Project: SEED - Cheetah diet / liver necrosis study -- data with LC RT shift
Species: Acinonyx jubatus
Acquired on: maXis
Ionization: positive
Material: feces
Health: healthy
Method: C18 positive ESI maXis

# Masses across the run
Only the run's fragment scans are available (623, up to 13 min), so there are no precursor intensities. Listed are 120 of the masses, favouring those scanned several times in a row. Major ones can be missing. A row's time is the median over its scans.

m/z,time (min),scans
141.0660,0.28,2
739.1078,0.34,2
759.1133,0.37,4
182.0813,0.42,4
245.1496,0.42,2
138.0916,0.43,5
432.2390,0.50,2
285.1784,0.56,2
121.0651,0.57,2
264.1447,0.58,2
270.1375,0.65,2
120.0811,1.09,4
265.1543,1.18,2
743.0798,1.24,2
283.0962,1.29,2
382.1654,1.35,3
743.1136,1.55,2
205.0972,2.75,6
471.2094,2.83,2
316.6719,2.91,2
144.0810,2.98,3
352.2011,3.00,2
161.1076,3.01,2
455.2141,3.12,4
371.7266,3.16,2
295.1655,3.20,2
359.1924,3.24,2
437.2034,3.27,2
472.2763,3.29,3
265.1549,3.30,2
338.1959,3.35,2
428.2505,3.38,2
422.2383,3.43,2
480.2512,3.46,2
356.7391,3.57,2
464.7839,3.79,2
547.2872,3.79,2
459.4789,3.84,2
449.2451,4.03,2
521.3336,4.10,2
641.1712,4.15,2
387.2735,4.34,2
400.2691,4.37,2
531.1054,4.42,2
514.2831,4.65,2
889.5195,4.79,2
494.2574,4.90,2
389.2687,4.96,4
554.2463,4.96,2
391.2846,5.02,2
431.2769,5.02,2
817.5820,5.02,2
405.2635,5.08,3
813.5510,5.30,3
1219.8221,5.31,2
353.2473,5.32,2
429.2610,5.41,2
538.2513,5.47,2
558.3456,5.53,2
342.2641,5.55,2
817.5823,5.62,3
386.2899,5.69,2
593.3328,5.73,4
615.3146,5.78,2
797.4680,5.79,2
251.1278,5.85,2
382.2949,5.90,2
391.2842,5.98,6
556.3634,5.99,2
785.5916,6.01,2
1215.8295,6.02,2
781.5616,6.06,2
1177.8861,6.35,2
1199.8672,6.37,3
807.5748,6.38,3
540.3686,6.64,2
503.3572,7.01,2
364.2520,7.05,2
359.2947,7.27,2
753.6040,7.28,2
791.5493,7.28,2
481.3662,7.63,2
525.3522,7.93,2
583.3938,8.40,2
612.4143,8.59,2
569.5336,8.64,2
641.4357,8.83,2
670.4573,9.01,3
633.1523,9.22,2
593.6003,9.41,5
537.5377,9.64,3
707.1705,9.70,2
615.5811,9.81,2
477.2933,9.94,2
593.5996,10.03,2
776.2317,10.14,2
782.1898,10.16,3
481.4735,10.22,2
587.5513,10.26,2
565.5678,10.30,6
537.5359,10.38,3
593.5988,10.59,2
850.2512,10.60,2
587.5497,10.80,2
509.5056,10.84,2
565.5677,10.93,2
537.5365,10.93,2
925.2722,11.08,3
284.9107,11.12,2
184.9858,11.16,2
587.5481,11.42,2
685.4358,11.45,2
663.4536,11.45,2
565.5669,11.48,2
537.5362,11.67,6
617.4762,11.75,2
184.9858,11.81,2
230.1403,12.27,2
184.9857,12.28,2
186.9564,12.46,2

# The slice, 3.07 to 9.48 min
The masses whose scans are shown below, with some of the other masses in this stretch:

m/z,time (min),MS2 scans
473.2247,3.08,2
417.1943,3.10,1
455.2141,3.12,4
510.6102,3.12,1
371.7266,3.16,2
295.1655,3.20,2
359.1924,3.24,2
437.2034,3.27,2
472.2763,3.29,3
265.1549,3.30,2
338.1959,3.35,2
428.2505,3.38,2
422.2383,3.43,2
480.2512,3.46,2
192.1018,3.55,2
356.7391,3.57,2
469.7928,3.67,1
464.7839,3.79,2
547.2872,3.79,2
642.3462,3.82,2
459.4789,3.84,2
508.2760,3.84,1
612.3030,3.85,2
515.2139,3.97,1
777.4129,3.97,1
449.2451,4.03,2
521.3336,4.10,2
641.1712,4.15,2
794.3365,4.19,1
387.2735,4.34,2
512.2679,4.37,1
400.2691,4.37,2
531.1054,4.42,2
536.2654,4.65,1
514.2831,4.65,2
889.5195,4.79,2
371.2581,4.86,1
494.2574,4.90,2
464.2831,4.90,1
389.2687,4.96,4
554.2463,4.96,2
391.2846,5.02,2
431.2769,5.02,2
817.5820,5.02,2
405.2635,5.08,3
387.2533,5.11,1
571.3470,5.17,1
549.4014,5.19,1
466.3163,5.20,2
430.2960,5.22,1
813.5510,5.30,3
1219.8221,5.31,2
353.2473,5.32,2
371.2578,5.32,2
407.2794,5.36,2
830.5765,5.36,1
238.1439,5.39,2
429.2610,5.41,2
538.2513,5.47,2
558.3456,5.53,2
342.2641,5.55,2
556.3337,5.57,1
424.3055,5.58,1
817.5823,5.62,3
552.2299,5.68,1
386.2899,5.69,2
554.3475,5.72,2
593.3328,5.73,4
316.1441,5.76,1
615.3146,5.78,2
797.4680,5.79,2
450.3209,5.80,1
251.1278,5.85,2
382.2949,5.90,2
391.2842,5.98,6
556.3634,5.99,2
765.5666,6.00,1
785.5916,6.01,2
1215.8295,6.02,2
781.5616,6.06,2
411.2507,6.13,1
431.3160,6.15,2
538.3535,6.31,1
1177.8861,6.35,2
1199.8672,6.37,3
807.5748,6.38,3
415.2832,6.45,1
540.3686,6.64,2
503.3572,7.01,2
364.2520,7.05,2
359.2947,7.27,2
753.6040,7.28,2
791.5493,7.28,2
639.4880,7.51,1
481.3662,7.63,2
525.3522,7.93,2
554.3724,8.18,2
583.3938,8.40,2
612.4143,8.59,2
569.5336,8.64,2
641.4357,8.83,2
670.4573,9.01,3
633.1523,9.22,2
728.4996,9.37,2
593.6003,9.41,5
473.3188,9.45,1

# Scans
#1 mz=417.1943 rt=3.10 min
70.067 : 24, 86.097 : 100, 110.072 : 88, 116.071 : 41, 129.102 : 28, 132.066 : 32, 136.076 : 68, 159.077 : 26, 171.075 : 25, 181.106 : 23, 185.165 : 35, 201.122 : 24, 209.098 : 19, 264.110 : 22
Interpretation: By mass alone: 159.077 C6H11N2O3+, 132.066 C5H10NO3+, 129.102 C6H13N2O+, 116.071 C5H10NO2+, 86.097 C5H12N+.

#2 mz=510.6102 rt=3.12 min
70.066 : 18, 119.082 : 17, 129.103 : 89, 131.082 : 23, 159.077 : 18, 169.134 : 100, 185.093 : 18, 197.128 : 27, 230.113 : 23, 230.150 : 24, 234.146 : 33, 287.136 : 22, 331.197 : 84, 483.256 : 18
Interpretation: By mass alone: 169.134 C9H17N2O+, 159.077 C6H11N2O3+, 129.103 C6H13N2O+, 119.082 C4H11N2O2+, 70.066 C4H8N+.

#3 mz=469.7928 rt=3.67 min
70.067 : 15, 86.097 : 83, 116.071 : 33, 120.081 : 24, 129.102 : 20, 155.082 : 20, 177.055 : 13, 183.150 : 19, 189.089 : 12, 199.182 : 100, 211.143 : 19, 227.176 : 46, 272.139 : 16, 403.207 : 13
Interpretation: By mass alone: 155.082 C7H11N2O2+, 129.102 C6H13N2O+, 120.081 C8H10N+, 116.071 C5H10NO2+, 86.097 C5H12N+.

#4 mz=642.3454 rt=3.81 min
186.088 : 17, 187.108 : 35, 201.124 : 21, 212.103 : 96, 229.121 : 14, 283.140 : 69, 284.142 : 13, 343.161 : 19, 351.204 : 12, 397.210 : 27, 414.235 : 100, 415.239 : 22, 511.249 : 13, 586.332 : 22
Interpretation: Ion C28H48N7O10+, likely [M+H]+ of C28H47N7O10; structure open.
Annotated peaks:
- 511.249 C22H35N6O8+ (loss of C6H13NO2)
- 397.210 C18H29N4O6+
- 229.121 C13H15N3O+•
- 212.103 C9H14N3O3+
- 201.124 C9H17N2O3+
- 187.108 C8H15N2O3+
- 186.088 C7H12N3O3+

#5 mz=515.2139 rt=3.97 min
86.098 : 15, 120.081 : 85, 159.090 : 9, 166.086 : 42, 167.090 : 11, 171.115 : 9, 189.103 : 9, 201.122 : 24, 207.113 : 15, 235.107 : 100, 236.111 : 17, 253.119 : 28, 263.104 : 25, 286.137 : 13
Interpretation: Ion C25H31N4O8+, likely [M+H]+ of C25H30N4O8; structure open. Likely class: Polypeptides.
Chance of each structure for C25H30N4O8 [M+H]+:
- NC(CC(=O)O)C(=O)NC(Cc1ccccc1)C(=O)NC(CO)C(=O)NC(Cc1ccccc1)C(=O)O (in silico) (17%)
- NC(Cc1ccccc1)C(=O)NC(CC(=O)O)C(=O)NC(CO)C(=O)NC(Cc1ccccc1)C(=O)O (in silico) (5%)
- other (78%)
Annotated peaks:
- 263.104 C13H15N2O4+
- 253.119 C12H17N2O4+
- 235.107 C12H15N2O3+
- 207.113 C11H15N2O2+
- 189.103 C11H13N2O+
- 166.086 C9H12NO2+
- 120.081 C8H10N+

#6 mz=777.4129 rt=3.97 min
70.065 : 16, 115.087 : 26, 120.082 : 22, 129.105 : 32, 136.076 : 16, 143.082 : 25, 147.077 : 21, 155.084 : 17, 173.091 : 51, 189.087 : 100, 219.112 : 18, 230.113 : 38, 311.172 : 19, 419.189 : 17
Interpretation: By mass alone: 136.076 C8H10NO+, 115.087 C5H11N2O+, 70.065 C4H8N+.

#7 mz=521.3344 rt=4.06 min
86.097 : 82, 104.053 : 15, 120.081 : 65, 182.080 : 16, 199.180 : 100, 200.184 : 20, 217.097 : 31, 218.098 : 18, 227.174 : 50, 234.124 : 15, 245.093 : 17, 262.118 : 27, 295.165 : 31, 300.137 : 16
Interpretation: Ion C27H45N4O6+, likely [M+H]+ of C27H44N4O6; structure open.
Annotated peaks:
- 295.165 C15H23N2O4+
- 262.118 C13H16N3O3+
- 245.093 C13H13N2O3+
- 234.124 C12H16N3O2+
- 218.098 C16H12N+
- 217.097 C12H13N2O2+
- 199.180 C11H23N2O+
- 182.080 C7H10N4O2+•
- 120.081 C8H10N+
- 86.097 C5H12N+

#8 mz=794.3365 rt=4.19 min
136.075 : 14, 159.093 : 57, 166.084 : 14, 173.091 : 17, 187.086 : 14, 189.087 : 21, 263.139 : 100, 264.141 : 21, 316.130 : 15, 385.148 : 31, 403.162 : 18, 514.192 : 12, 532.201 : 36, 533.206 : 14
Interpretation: Unassigned.

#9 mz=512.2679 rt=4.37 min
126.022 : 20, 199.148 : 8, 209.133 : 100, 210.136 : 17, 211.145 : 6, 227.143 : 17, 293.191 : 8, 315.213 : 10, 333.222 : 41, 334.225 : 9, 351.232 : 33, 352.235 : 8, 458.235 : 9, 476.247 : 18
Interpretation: Ion C26H42NO7S+, likely [M+H]+ of C26H41NO7S; structure open. Likely class: Steroids and steroid derivatives.
Chance of each structure for C26H41NO7S [M+H]+:
- CC(CCC(=O)NCCS(=O)(=O)O)C1CCC2C3C(O)CC4=CC(=O)CCC4(C)C3CC(O)C12C (in silico) (11%)
- other (89%)
Annotated peaks:
- 476.247 C26H38NO5S+ (loss of 2 H2O)
- 351.232 C24H31O2+
- 333.222 C24H29O+
- 227.143 C16H19O+
- 209.133 C16H17+
- 199.148 C15H19+
- 126.022 C2H8NO3S+

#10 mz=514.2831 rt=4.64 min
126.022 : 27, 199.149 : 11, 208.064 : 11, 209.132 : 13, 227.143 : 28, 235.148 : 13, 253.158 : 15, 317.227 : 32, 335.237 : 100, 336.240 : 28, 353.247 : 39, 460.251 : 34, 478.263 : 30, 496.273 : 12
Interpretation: [M+H]+ of C26H43NO7S, probably 7-oxo-taurodeoxycholate, CC(CCC(=O)NCCS(=O)(=O)O)C1CCC2C3C(=O)CC4CC(O)CCC4(C)C3CC(O)C12C. Likely class: Steroids and steroid derivatives.
Chance of each structure for C26H43NO7S [M+H]+:
- 7-oxo-taurodeoxycholate, CC(CCC(=O)NCCS(=O)(=O)O)C1CCC2C3C(=O)CC4CC(O)CCC4(C)C3CC(O)C12C (70%)
- other (30%)
Annotated peaks:
- 496.273 C26H42NO6S+ (loss of H2O)
- 478.263 C26H40NO5S+ (loss of 2 H2O)
- 460.251 C26H38NO4S+ (loss of 3 H2O)
- 353.247 C24H33O2+
- 335.237 C24H31O+
- 317.227 C24H29+
- 253.158 C18H21O+
- 235.148 C18H19+
- 227.143 C16H19O+
- 209.132 C16H17+
- 208.064 C7H14NO4S+ from *C(C)CCC(=O)NCCS(=O)(=O)O
- 199.149 C15H19+
- 126.022 C2H8NO3S+

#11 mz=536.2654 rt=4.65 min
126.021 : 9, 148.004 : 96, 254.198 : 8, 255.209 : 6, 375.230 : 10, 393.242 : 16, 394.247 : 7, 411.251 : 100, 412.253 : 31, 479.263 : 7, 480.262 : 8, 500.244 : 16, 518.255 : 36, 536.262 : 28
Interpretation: Elutes with scan 10, and together they fit one molecule, C26H43NO7S, as [M+H]+ there and [M+Na]+ here. Without that clue: C26H43NO7S, [M+Na]+: CC(CCC(=O)NCCS(=O)(=O)O)C1CCC2C3C(O)CC4CC(=O)CCC4(C)C3CC(O)C12C or an isomer (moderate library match).
Annotated peaks:
- 536.262 C26H43NNaO7S+ (precursor)
- 518.255 C26H41NNaO6S+ (loss of H2O)
- 411.251 C24H36NaO4+ (loss of C2H7NO3S)
- 148.004 C2H7NNaO3S+
- 126.021 C2H8NO3S+

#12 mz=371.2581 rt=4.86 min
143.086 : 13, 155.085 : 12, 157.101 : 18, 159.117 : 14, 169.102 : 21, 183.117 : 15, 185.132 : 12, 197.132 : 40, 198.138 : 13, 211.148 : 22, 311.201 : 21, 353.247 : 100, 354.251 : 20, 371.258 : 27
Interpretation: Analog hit: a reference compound | CC(CCC(=O)O)C1CCC2(O)C3C(O)CC4CC(O)CCC4(C)C3CCC12C | [M+H-2H2O]+ | delta -2.0157 | -H2. That gives C24H35O3+. The scaffold is a hypothesis.
Annotated peaks:
- 371.258 C24H35O3+ (precursor)
- 353.247 C24H33O2+ (loss of H2O)
- 311.201 C21H27O2+ (loss of C3H8O)
- 211.148 C16H19+ (loss of C8H16O3)
- 197.132 C15H17+ (loss of C9H18O3)
- 185.132 C14H17+ (loss of C10H18O3)
- 183.117 C14H15+ (loss of C10H20O3)
- 169.102 C13H13+
- 159.117 C12H15+
- 157.101 C12H13+
- 155.085 C12H11+
- 143.086 C11H11+

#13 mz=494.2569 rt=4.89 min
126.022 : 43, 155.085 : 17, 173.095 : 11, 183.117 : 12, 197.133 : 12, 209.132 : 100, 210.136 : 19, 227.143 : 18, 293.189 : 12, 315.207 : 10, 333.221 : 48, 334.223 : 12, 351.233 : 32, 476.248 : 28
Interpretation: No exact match. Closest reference: taurohyocholic acid, CC(CCC(=O)NCCS(=O)(=O)O)C1CCC2C3C(O)C(O)C4CC(O)CCC4(C)C3CCC12C ([M+H-H2O]+ 498.2884), shifted by -4.0313 (-H4). Ion formula C26H40NO6S+. The scaffold is a hypothesis.
Annotated peaks:
- 476.248 C26H38NO5S+ (loss of H2O)
- 351.233 C24H31O2+
- 333.221 C24H29O+
- 227.143 C16H19O+
- 209.132 C16H17+
- 197.133 C15H17+
- 183.117 C14H15+
- 173.095 C12H13O+
- 155.085 C12H11+
- 126.022 C2H8NO3S+

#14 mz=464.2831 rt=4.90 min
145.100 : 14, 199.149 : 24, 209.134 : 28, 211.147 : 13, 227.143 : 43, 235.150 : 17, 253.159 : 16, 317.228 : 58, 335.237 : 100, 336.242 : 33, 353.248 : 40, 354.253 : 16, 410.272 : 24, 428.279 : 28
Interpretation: Tentatively Taurochenodeoxycholic acid, CC(CCC(=O)NCCS(=O)(=O)O)C1CCC2C3C(O)CC4CC(O)CCC4(C)C3CCC12C or a related isomer (C26H45NO6S, [M+H-2H2O]+). Likely class: Steroids and steroid derivatives. This scan alone may not settle the call.
Annotated peaks:
- 428.279 C26H38NO4+
- 410.272 C23H40NO3S+ (loss of C3H2O)
- 353.248 C24H33O2+
- 335.237 C24H31O+
- 317.228 C24H29+
- 253.159 C18H21O+
- 227.143 C16H19O+
- 199.149 C15H19+

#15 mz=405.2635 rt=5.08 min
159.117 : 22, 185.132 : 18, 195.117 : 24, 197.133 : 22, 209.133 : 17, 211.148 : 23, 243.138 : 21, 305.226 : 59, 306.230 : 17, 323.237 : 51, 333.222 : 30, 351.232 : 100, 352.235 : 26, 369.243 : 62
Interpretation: C24H36O5, seen as [M+H]+. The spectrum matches 3a-7,12-diketo-cholanic-acid, C12C(=O)CC3CC(O)CCC3(C)C1CC(=O)C1(C)C(C(C)CCC(=O)O)CCC21 (MSI level 2). No standard was run, so an isomer is possible. Belongs to Steroids and steroid derivatives.
Annotated peaks:
- 369.243 C24H33O3+ (loss of 2 H2O)
- 351.232 C24H31O2+ (loss of 3 H2O)
- 333.222 C24H29O+
- 323.237 C23H31O+
- 305.226 C23H29+
- 243.138 C16H19O2+ (loss of C8H18O3)
- 211.148 C16H19+ (loss of C8H18O5)
- 209.133 C16H17+
- 197.133 C15H17+
- 195.117 C15H15+
- 185.132 C14H17+
- 159.117 C12H15+

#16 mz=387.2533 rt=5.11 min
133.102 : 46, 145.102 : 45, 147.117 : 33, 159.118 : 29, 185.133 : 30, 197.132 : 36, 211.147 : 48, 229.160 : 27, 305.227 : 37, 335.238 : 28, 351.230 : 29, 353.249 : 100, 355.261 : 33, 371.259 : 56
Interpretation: Appears at about the same time as scan 15, and together they fit one molecule, C24H36O5, as [M+H]+ there and [M+H-H2O]+ here. The ion is then C24H35O4+.
Annotated peaks:
- 305.227 C23H29+
- 211.147 C16H19+ (loss of C8H16O4)
- 197.132 C15H17+ (loss of C9H18O4)
- 185.133 C14H17+
- 159.118 C12H15+
- 147.117 C11H15+
- 145.102 C11H13+
- 133.102 C10H13+

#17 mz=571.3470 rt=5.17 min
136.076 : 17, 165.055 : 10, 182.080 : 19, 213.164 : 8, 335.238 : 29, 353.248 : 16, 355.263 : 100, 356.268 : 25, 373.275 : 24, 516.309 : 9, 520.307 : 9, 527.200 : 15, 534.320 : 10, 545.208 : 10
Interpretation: Ion C30H51O10+, likely [M+H]+ of C30H50O10; structure open. Some main peaks are unassigned, so the spectrum may be mixed.

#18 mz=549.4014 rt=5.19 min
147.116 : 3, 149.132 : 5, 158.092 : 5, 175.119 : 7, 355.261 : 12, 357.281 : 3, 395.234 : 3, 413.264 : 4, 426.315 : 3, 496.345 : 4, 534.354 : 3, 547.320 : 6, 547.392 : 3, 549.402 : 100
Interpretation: Ion formula probably C30H53N4O5+. This scan alone may not settle the call.
Annotated peaks:
- 549.402 C30H53N4O5+ (precursor)
- 426.315 C28H42O3+•
- 355.261 C22H33N3O+•
- 175.119 C6H15N4O2+
- 158.092 C6H12N3O2+
- 149.132 C11H17+
- 147.116 C11H15+

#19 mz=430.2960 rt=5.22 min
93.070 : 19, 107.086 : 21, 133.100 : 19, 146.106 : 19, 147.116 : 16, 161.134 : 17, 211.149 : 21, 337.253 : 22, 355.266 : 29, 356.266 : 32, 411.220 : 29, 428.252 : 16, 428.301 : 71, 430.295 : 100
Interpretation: Ion formula probably C26H40NO4+.

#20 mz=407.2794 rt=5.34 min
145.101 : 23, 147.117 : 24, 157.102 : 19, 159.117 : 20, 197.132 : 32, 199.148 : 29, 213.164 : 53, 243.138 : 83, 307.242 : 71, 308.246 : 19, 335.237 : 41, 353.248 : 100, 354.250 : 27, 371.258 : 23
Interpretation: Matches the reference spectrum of 3-alpha-7-beta-12-keto. Formula C24H38O5, ion [M+H]+, structure CC(CCC(=O)O)C1CCC2C3C(O)CC4CC(O)CCC4(C)C3CC(=O)C12C. Stereochemistry is not determined.
Annotated peaks:
- 371.258 C24H35O3+ (loss of 2 H2O)
- 353.248 C24H33O2+ (loss of 3 H2O)
- 335.237 C24H31O+
- 307.242 C23H31+
- 213.164 C16H21+ (loss of C8H18O5)
- 199.148 C15H19+
- 197.132 C15H17+
- 159.117 C12H15+
- 157.102 C12H13+
- 147.117 C11H15+
- 145.101 C11H13+

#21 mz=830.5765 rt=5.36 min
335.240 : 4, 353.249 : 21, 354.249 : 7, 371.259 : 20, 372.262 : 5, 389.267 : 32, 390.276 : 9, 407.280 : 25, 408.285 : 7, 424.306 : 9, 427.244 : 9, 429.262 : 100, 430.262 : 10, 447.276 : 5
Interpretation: Elutes with scan 20, and together they fit one molecule, C24H38O5, as [M+H]+ there and [2M+NH4]+ here. So this ion is probably C48H80NO10+.
Annotated peaks:
- 447.276 C26H39O6+
- 429.262 C26H37O5+
- 427.244 C33H31+
- 424.306 C24H42NO5+
- 407.280 C24H39O5+
- 389.267 C24H37O4+
- 371.259 C24H35O3+
- 354.249 C16H36NO7+
- 353.249 C24H33O2+

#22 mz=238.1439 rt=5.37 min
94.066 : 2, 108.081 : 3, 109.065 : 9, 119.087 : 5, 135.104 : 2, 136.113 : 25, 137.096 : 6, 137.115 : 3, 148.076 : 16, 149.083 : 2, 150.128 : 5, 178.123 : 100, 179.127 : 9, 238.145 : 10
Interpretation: Ion C13H20NO3+, likely [M+H]+ of C13H19NO3; structure open.
Annotated peaks:
- 238.145 C13H20NO3+ (precursor)
- 178.123 C11H16NO+ (loss of C2H4O2)
- 150.128 C10H16N+ (loss of C3H4O3)
- 148.076 C9H10NO+ (loss of C4H10O2)
- 137.096 C9H13O+ (loss of C4H7NO2)
- 136.113 C9H14N+ (loss of C4H6O3)
- 119.087 C9H11+ (loss of C4H9NO3)
- 109.065 C7H9O+ (loss of C6H11NO2)

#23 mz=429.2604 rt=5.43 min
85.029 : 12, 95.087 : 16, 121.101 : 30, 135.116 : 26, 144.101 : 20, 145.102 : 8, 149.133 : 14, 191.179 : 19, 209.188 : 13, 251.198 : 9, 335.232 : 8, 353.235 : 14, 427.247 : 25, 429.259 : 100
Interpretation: Elutes with scan 20, and the two masses fit one molecule, C24H38O5, as [M+H]+ there and [M+Na]+ here. That would make the ion C24H38NaO5+.
Annotated peaks:
- 429.259 C24H38NaO5+ (precursor)
- 251.198 C14H28NaO2+ (loss of C10H10O3)
- 209.188 C12H26NaO+
- 191.179 C14H23+
- 149.133 C11H17+
- 135.116 C10H15+
- 121.101 C9H13+
- 85.029 C4H5O2+

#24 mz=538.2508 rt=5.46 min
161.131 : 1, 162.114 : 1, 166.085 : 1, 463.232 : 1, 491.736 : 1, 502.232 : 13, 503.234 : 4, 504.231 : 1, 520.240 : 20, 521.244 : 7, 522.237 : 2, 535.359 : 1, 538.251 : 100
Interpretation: Ion formula probably C30H34F2N3O4+. This scan alone may not settle the call.
Chance of each structure for C30H33F2N3O4 [M+H]+:
- CC(C)(O)c1ccc(CN2CCC(c3ccc4ncc(C5CCC(=O)NC5=O)cc4c3F)C(C)(O)C2)cc1F (14%)
- Cc1cccc(C(F)F)c1Oc1ccc(C(C)(C)O)cc1-c1cn(C)c(=O)c2[nH]c(C(=O)NC(C)(C)C)cc12 (4%)
- other (82%)
Annotated peaks:
- 538.251 C30H34F2N3O4+ (precursor)
- 520.240 C30H32F2N3O3+ (loss of H2O)
- 504.231 C29H31FN3O4+ (loss of CH3F)
- 502.232 C30H30F2N3O2+ (loss of 2 H2O)

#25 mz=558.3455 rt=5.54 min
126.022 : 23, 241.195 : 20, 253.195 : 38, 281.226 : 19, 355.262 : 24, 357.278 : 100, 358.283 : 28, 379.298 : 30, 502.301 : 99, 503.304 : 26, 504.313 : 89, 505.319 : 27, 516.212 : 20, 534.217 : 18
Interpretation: Ion C29H52NO7S+, likely [M+H]+ of C29H51NO7S; structure open. Likely class: Steroids and steroid derivatives.
Chance of each structure for C29H51NO7S [M+H]+:
- CC(CCCC(C)C1CCC2C3C(O)CC4CC(O)CCC4(C)C3CC(O)C12C)C(=O)NCCS(=O)(=O)O (16%)
- CC(CCCC(C)C1CCC2C3C(O)CC4CC(O)CC(O)C4(C)C3CCC12C)C(=O)NCCS(=O)(=O)O (3%)
- other (81%)
Annotated peaks:
- 504.313 C29H46NO4S+ (loss of 3 H2O)
- 357.278 C24H37O2+
- 281.226 C21H29+
- 253.195 C19H25+
- 241.195 C18H25+
- 126.022 C2H8NO3S+

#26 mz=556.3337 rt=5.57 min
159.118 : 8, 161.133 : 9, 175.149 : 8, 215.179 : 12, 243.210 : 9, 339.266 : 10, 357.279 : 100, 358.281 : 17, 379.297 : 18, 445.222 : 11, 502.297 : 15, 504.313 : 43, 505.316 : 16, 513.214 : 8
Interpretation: By mass alone: 161.133 C12H17+.

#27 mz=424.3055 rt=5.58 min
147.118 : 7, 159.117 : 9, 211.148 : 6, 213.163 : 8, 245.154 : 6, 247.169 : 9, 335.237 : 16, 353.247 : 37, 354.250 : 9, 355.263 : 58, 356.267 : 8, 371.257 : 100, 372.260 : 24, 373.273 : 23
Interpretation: [M+NH4]+ of C24H38O5; probably 3-Dehydrocholic acid, CC(CCC(=O)O)C1CCC2C3C(O)CC4CC(=O)CCC4(C)C3CC(O)C12C or a near isomer. Likely class: Steroids and steroid derivatives.
Chance of each structure for C24H38O5 [M+NH4]+:
- 3-Dehydrocholic acid, CC(CCC(=O)O)C1CCC2C3C(O)CC4CC(=O)CCC4(C)C3CC(O)C12C (37%)
- other (63%)
Annotated peaks:
- 371.257 C24H35O3+ (loss of 2 H2O + NH3)
- 353.247 C24H33O2+
- 335.237 C24H31O+
- 247.169 C16H23O2+ (loss of C8H19NO3)
- 213.163 C16H21+
- 211.148 C16H19+
- 159.117 C12H15+
- 147.118 C11H15+

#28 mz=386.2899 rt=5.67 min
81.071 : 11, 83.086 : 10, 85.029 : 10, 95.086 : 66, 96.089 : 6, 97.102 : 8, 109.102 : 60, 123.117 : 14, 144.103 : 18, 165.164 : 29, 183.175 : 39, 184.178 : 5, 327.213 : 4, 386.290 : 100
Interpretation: Ion C21H40NO5+, likely [M+H]+ of C21H39NO5; structure open.
Annotated peaks:
- 386.290 C21H40NO5+ (precursor)
- 183.175 C12H23O+
- 165.164 C12H21+
- 144.103 C7H14NO2+
- 123.117 C9H15+
- 109.102 C8H13+
- 97.102 C7H13+
- 95.086 C7H11+
- 85.029 C4H5O2+
- 83.086 C6H11+
- 81.071 C6H9+

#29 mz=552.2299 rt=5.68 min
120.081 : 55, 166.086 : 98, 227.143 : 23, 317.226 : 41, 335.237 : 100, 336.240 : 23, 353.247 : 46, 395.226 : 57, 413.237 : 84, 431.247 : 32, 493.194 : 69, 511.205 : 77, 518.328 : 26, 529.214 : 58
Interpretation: By mass alone: 120.081 C8H10N+.

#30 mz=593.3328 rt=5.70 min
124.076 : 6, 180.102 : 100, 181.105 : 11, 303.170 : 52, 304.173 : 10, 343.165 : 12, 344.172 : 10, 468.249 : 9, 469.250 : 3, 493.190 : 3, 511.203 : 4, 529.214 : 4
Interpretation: Tentatively Urobilinogen, CCC1=C(C)C(Cc2[nH]c(Cc3[nH]c(CC4NC(=O)C(C)=C4CC)c(C)c3CCC(=O)O)c(CCC(=O)O)c2C)NC1=O (C33H44N4O6, [M+H]+). Likely class: Tetrapyrroles and derivatives.
Chance of each structure for C33H44N4O6 [M+H]+:
- Urobilinogen, CCC1=C(C)C(Cc2[nH]c(Cc3[nH]c(CC4NC(=O)C(C)=C4CC)c(C)c3CCC(=O)O)c(CCC(=O)O)c2C)NC1=O (68%)
- CCC1=C(C)C(Cc2[nH]c(Cc3[nH]c(CC4NC(=O)C(CC)=C4C)c(C)c3CCC(=O)O)c(CCC(=O)O)c2C)NC1=O (6%)
- other (26%)
Annotated peaks:
- 468.249 C26H34N3O5+ (loss of C7H11NO)
- 344.172 C19H24N2O4+•
- 343.165 C19H23N2O4+
- 303.170 C17H23N2O3+
- 180.102 C10H14NO2+
- 124.076 C7H10NO+

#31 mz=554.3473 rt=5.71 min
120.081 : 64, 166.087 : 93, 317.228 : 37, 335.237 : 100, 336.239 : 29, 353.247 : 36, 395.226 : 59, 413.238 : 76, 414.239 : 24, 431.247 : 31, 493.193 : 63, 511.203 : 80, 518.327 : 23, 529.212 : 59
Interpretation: Ion C33H48NO6+, likely [M+H]+ of C33H47NO6; structure open.

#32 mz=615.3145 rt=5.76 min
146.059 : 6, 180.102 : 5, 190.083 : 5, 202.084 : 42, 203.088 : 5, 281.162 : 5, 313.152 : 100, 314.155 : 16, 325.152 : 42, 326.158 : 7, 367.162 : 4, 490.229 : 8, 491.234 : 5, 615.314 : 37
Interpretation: Appears at about the same time as scan 30, and together they fit one molecule, C33H44N4O6, as [M+H]+ there and [M+Na]+ here. [M+Na]+ of C33H44N4O6, probably Urobilinogen, CCC1=C(C)C(Cc2[nH]c(Cc3[nH]c(CC4NC(=O)C(C)=C4CC)c(C)c3CCC(=O)O)c(CCC(=O)O)c2C)NC1=O. Likely class: Tetrapyrroles and derivatives.
Chance of each structure for C33H44N4O6 [M+Na]+:
- Urobilinogen, CCC1=C(C)C(Cc2[nH]c(Cc3[nH]c(CC4NC(=O)C(C)=C4CC)c(C)c3CCC(=O)O)c(CCC(=O)O)c2C)NC1=O (72%)
- CCC1=C(C)C(Cc2[nH]c(Cc3[nH]c(CC4NC(=O)C(CC)=C4C)c(C)c3CCC(=O)O)c(CCC(=O)O)c2C)NC1=O (8%)
- other (20%)
Annotated peaks:
- 615.314 C33H44N4NaO6+ (precursor)
- 491.234 C32H31N2O3+
- 202.084 C10H13NNaO2+
- 190.083 C9H13NNaO2+
- 180.102 C10H14NO2+

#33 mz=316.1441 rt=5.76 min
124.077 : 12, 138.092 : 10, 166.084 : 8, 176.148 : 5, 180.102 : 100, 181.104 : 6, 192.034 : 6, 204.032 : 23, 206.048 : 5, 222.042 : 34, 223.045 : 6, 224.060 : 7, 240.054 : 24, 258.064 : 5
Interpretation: Likely calcium adduct ion: CaC13H26NO5+.

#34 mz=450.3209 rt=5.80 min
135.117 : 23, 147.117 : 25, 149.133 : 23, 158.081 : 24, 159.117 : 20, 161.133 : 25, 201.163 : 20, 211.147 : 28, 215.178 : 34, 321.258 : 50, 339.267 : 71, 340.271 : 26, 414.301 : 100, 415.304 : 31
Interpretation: [M+H]+ of C26H43NO5, probably Glycoursodeoxycholic acid, CC(CCC(=O)NCC(=O)O)C1CCC2C3C(O)CC4CC(O)CCC4(C)C3CCC12C. Likely class: Steroids and steroid derivatives.
Chance of each structure for C26H43NO5 [M+H]+:
- Glycoursodeoxycholic acid, CC(CCC(=O)NCC(=O)O)C1CCC2C3C(O)CC4CC(O)CCC4(C)C3CCC12C (81%)
- glycodeoxycholic acid, CC(CCC(=O)NCC(=O)O)C1CCC2C3CCC4CC(O)CCC4(C)C3CC(O)C12C (3%)
- other (16%)
Annotated peaks:
- 414.301 C26H40NO3+ (loss of 2 H2O)
- 321.258 C24H33+
- 211.147 C16H19+
- 161.133 C12H17+
- 159.117 C12H15+
- 158.081 C7H12NO3+ from *C(C)CCC(=O)NCC(=O)O
- 149.133 C11H17+
- 147.117 C11H15+
- 135.117 C10H15+

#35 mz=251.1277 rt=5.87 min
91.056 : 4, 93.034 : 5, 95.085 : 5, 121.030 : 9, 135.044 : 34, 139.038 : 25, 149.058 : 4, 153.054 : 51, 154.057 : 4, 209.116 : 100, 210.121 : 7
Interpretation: Ion formula probably C14H19O4+. This spectrum alone may not be enough to confirm it.
Annotated peaks:
- 153.054 C8H9O3+ (loss of C6H10O)
- 139.038 C7H7O3+ (loss of C7H12O)
- 135.044 C8H7O2+ (loss of C6H12O2)
- 95.085 C7H11+ (loss of C7H8O4)
- 93.034 C6H5O+ (loss of C8H14O3)

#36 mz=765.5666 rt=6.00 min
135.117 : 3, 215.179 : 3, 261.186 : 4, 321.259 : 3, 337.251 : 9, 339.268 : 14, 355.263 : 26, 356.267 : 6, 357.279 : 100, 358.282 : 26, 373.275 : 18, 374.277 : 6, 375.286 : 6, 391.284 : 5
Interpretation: Ion formula probably C48H77O7+.
Annotated peaks:
- 391.284 C24H39O4+
- 373.275 C24H37O3+
- 357.279 C24H37O2+
- 355.263 C24H35O2+
- 339.268 C24H35O+
- 261.186 C17H25O2+

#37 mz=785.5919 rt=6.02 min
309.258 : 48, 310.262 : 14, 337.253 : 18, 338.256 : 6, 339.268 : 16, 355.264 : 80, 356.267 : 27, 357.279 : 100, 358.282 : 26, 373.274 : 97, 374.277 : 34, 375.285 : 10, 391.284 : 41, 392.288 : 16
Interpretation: Ion formula probably C48H81O8+.
Annotated peaks:
- 391.284 C24H39O4+
- 373.274 C24H37O3+
- 357.279 C24H37O2+
- 355.264 C24H35O2+
- 339.268 C24H35O+
- 337.253 C24H33O+
- 309.258 C23H33+

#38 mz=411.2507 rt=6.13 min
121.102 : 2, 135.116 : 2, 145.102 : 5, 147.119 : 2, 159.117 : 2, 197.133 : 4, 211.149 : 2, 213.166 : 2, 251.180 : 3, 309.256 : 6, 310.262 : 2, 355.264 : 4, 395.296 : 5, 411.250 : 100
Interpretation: Ion formula C24H36NaO4+; adduct and structure open.
Annotated peaks:
- 411.250 C24H36NaO4+ (precursor)
- 251.180 C19H23+
- 211.149 C16H19+
- 197.133 C15H17+
- 159.117 C12H15+
- 145.102 C11H13+
- 121.102 C9H13+

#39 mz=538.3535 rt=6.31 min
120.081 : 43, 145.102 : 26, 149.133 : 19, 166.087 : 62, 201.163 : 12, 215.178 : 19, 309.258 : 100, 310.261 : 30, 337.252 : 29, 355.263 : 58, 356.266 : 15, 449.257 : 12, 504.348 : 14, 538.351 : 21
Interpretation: Ion C33H48NO5+, likely [M+H]+ of C33H47NO5; structure open. Likely class: Steroids and steroid derivatives.
Chance of each structure for C33H47NO5 [M+H]+:
- CC(CCC(=O)NC(Cc1ccccc1)C(=O)O)C1CCC2C3CCC4CC(O)CCC4(C)C3CC(=O)C12C (in silico) (18%)
- other (82%)
Annotated peaks:
- 538.351 C33H48NO5+ (precursor)
- 449.257 C28H35NO4+•
- 355.263 C24H35O2+ (loss of C9H13NO3)
- 337.252 C24H33O+
- 309.258 C23H33+
- 201.163 C15H21+
- 166.087 C9H12NO2+
- 149.133 C11H17+
- 145.102 C11H13+
- 120.081 C8H10N+

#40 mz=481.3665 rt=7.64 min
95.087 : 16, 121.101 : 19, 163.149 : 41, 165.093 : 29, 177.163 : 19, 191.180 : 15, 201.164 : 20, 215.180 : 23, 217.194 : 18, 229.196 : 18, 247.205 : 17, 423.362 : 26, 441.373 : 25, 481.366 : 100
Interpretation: Ion C30H50NaO3+, likely [M+Na]+ of C30H50O3; structure open. This scan alone may not settle the call.
Annotated peaks:
- 481.366 C30H50NaO3+ (precursor)
- 247.205 C17H27O+
- 229.196 C17H25+
- 217.194 C16H25+
- 215.180 C16H23+
- 201.164 C15H21+
- 191.180 C14H23+
- 177.163 C13H21+
- 163.149 C12H19+
- 121.101 C9H13+

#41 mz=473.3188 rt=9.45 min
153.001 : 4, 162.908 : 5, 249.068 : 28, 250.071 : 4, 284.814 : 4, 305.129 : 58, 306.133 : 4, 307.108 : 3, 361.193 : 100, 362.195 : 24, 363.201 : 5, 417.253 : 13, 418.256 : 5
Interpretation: Ion C29H46O3P+, likely [M+H]+ of C29H45O3P; structure open.
Chance of each structure for C29H45O3P [M+H]+:
- CC(C)(C)c1ccc(OP(C)(=O)Oc2ccc(C(C)(C)C)cc2C(C)(C)C)c(C(C)(C)C)c1 (25%)
- bis(2,4-ditert-butylphenyl) methyl phosphite, COP(Oc1ccc(C(C)(C)C)cc1C(C)(C)C)Oc1ccc(C(C)(C)C)cc1C(C)(C)C (14%)
- Cc1cc(C(C)(C)C)c(OP(O)Oc2ccc(C(C)(C)C)cc2C(C)(C)C)c(C(C)(C)C)c1 (11%)
- other (50%)
Annotated peaks:
- 361.193 C21H30O3P+ (loss of C8H16)
- 305.129 C17H22O3P+ (loss of C12H24)
- 249.068 C13H14O3P+

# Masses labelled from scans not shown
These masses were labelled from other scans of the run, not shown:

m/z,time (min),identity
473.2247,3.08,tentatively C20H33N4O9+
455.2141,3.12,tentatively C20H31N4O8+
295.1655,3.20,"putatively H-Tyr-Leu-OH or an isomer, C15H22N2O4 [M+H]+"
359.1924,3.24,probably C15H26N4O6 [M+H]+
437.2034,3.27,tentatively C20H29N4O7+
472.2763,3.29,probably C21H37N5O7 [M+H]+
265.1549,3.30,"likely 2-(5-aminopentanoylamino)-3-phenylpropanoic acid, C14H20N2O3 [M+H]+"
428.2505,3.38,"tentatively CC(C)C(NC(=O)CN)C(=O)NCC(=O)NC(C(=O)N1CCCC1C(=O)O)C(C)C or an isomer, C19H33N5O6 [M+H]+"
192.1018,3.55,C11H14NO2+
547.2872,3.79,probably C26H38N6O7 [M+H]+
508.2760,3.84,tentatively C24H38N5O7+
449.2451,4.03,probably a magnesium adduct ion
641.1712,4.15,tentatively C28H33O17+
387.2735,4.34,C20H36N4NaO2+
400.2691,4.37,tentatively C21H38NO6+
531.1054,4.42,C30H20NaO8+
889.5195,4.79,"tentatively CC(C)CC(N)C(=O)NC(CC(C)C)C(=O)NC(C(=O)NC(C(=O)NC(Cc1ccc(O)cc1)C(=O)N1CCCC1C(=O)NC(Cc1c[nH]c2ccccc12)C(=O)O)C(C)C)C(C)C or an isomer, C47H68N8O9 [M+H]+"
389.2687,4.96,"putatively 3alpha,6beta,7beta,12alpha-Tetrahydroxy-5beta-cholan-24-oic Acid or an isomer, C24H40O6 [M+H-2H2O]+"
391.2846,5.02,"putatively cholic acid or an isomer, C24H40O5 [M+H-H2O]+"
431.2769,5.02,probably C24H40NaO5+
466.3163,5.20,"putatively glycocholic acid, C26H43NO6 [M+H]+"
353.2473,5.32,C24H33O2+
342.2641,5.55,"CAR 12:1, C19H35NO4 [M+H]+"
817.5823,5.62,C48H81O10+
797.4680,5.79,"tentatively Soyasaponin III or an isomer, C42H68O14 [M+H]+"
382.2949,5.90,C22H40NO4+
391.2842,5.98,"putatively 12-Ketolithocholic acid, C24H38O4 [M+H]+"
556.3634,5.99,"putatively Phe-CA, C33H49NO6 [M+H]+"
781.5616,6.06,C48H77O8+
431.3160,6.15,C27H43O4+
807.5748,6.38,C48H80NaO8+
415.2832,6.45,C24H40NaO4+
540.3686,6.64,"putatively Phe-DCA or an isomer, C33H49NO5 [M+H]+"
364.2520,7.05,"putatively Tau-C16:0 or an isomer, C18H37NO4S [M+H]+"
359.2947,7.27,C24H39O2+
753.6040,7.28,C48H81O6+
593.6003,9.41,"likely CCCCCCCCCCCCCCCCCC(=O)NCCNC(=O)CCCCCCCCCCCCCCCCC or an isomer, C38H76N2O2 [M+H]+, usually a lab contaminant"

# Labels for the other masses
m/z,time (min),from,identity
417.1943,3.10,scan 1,unlabelled
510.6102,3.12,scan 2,unlabelled
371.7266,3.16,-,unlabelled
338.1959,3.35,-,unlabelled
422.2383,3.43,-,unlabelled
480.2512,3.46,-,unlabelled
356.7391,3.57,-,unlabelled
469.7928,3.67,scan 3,unlabelled
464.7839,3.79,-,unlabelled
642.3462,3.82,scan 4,probably C28H47N7O10 [M+H]+
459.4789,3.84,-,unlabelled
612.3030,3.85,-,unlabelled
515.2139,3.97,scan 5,probably C25H30N4O8 [M+H]+
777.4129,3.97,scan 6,unlabelled
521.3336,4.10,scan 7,probably C27H44N4O6 [M+H]+
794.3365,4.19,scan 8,unlabelled
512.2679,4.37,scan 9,probably C26H41NO7S [M+H]+
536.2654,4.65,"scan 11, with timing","tentatively CC(CCC(=O)NCCS(=O)(=O)O)C1CCC2C3C(O)CC4CC(=O)CCC4(C)C3CC(O)C12C or an isomer, C26H43NO7S [M+Na]+, though it may just be [M+Na]+ of the molecule that gives 514.2831 (likely 7-oxo-taurodeoxycholate)"
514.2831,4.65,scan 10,"likely 7-oxo-taurodeoxycholate, C26H43NO7S [M+H]+"
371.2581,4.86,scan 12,C24H35O3+
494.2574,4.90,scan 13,C26H40NO6S+
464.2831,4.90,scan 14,"tentatively Taurochenodeoxycholic acid or an isomer, C26H45NO6S [M+H-2H2O]+"
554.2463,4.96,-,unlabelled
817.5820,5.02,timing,probably [2M+H]+ of the molecule that gives 391.2846 (putatively cholic acid or an isomer)
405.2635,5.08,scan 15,"putatively 3a-7,12-diketo-cholanic-acid, C24H36O5 [M+H]+"
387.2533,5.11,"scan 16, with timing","probably [M+H-H2O]+ of the molecule that gives 405.2635 (putatively 3a-7,12-diketo-cholanic-acid)"
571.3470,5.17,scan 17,probably C30H50O10 [M+H]+ (the spectrum may be mixed)
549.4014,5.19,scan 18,tentatively C30H53N4O5+
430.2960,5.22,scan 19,tentatively C26H40NO4+
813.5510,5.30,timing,probably [2M+H]+ of the molecule that gives 407.2794 (putatively 3-alpha-7-beta-12-keto)
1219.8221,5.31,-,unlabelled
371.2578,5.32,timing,probably [M+H-2H2O]+ of the molecule that gives 407.2794 (putatively 3-alpha-7-beta-12-keto)
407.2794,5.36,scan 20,"putatively 3-alpha-7-beta-12-keto, C24H38O5 [M+H]+"
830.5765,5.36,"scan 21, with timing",probably [2M+NH4]+ of the molecule that gives 407.2794 (putatively 3-alpha-7-beta-12-keto)
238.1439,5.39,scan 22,probably C13H19NO3 [M+H]+
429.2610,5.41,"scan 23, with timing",probably [M+Na]+ of the molecule that gives 407.2794 (putatively 3-alpha-7-beta-12-keto)
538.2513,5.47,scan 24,tentatively C30H34F2N3O4+
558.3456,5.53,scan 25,probably C29H51NO7S [M+H]+
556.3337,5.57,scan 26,unlabelled
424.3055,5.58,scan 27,"likely 3-Dehydrocholic acid or an isomer, C24H38O5 [M+NH4]+"
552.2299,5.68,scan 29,unlabelled
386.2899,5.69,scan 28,probably C21H39NO5 [M+H]+
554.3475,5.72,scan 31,probably C33H47NO6 [M+H]+
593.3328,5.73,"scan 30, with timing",probably [M+H]+ of the molecule that gives 615.3146 (likely Urobilinogen)
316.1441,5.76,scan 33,probably a calcium adduct ion
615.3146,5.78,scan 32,"likely Urobilinogen, C33H44N4O6 [M+Na]+"
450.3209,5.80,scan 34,"likely Glycoursodeoxycholic acid, C26H43NO5 [M+H]+"
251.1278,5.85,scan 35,tentatively C14H19O4+
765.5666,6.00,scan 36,tentatively C48H77O7+
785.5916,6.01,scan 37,tentatively C48H81O8+
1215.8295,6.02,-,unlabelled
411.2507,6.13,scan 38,C24H36NaO4+
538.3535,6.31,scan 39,probably C33H47NO5 [M+H]+
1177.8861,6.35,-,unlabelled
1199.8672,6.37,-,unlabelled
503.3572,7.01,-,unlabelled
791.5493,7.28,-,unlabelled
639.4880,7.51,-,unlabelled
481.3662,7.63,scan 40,probably C30H50O3 [M+Na]+
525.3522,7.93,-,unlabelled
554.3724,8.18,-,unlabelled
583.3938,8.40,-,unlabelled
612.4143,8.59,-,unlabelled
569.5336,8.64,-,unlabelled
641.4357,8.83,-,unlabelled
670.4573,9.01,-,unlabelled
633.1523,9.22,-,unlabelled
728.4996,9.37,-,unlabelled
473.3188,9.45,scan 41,probably C29H45O3P [M+H]+

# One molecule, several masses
- At 5.02 min, 2 masses probably come from one molecule, putatively cholic acid or an isomer (C24H40O5): 391.2846 [M+H-H2O]+ and 817.5820 [2M+H]+.
- At 5.08 min, 2 masses probably come from one molecule, putatively 3a-7,12-diketo-cholanic-acid (C24H36O5): 405.2635 [M+H]+ and 387.2533 [M+H-H2O]+.
- At 5.36 min, 5 masses probably come from one molecule, putatively 3-alpha-7-beta-12-keto (C24H38O5): 407.2794 [M+H]+, 429.2610 [M+Na]+, 371.2578 [M+H-2H2O]+, 813.5510 [2M+H]+ and 830.5765 [2M+NH4]+.
- At 5.78 min, 2 masses probably come from one molecule, likely Urobilinogen (C33H44N4O6): 615.3146 [M+Na]+ and 593.3328 [M+H]+.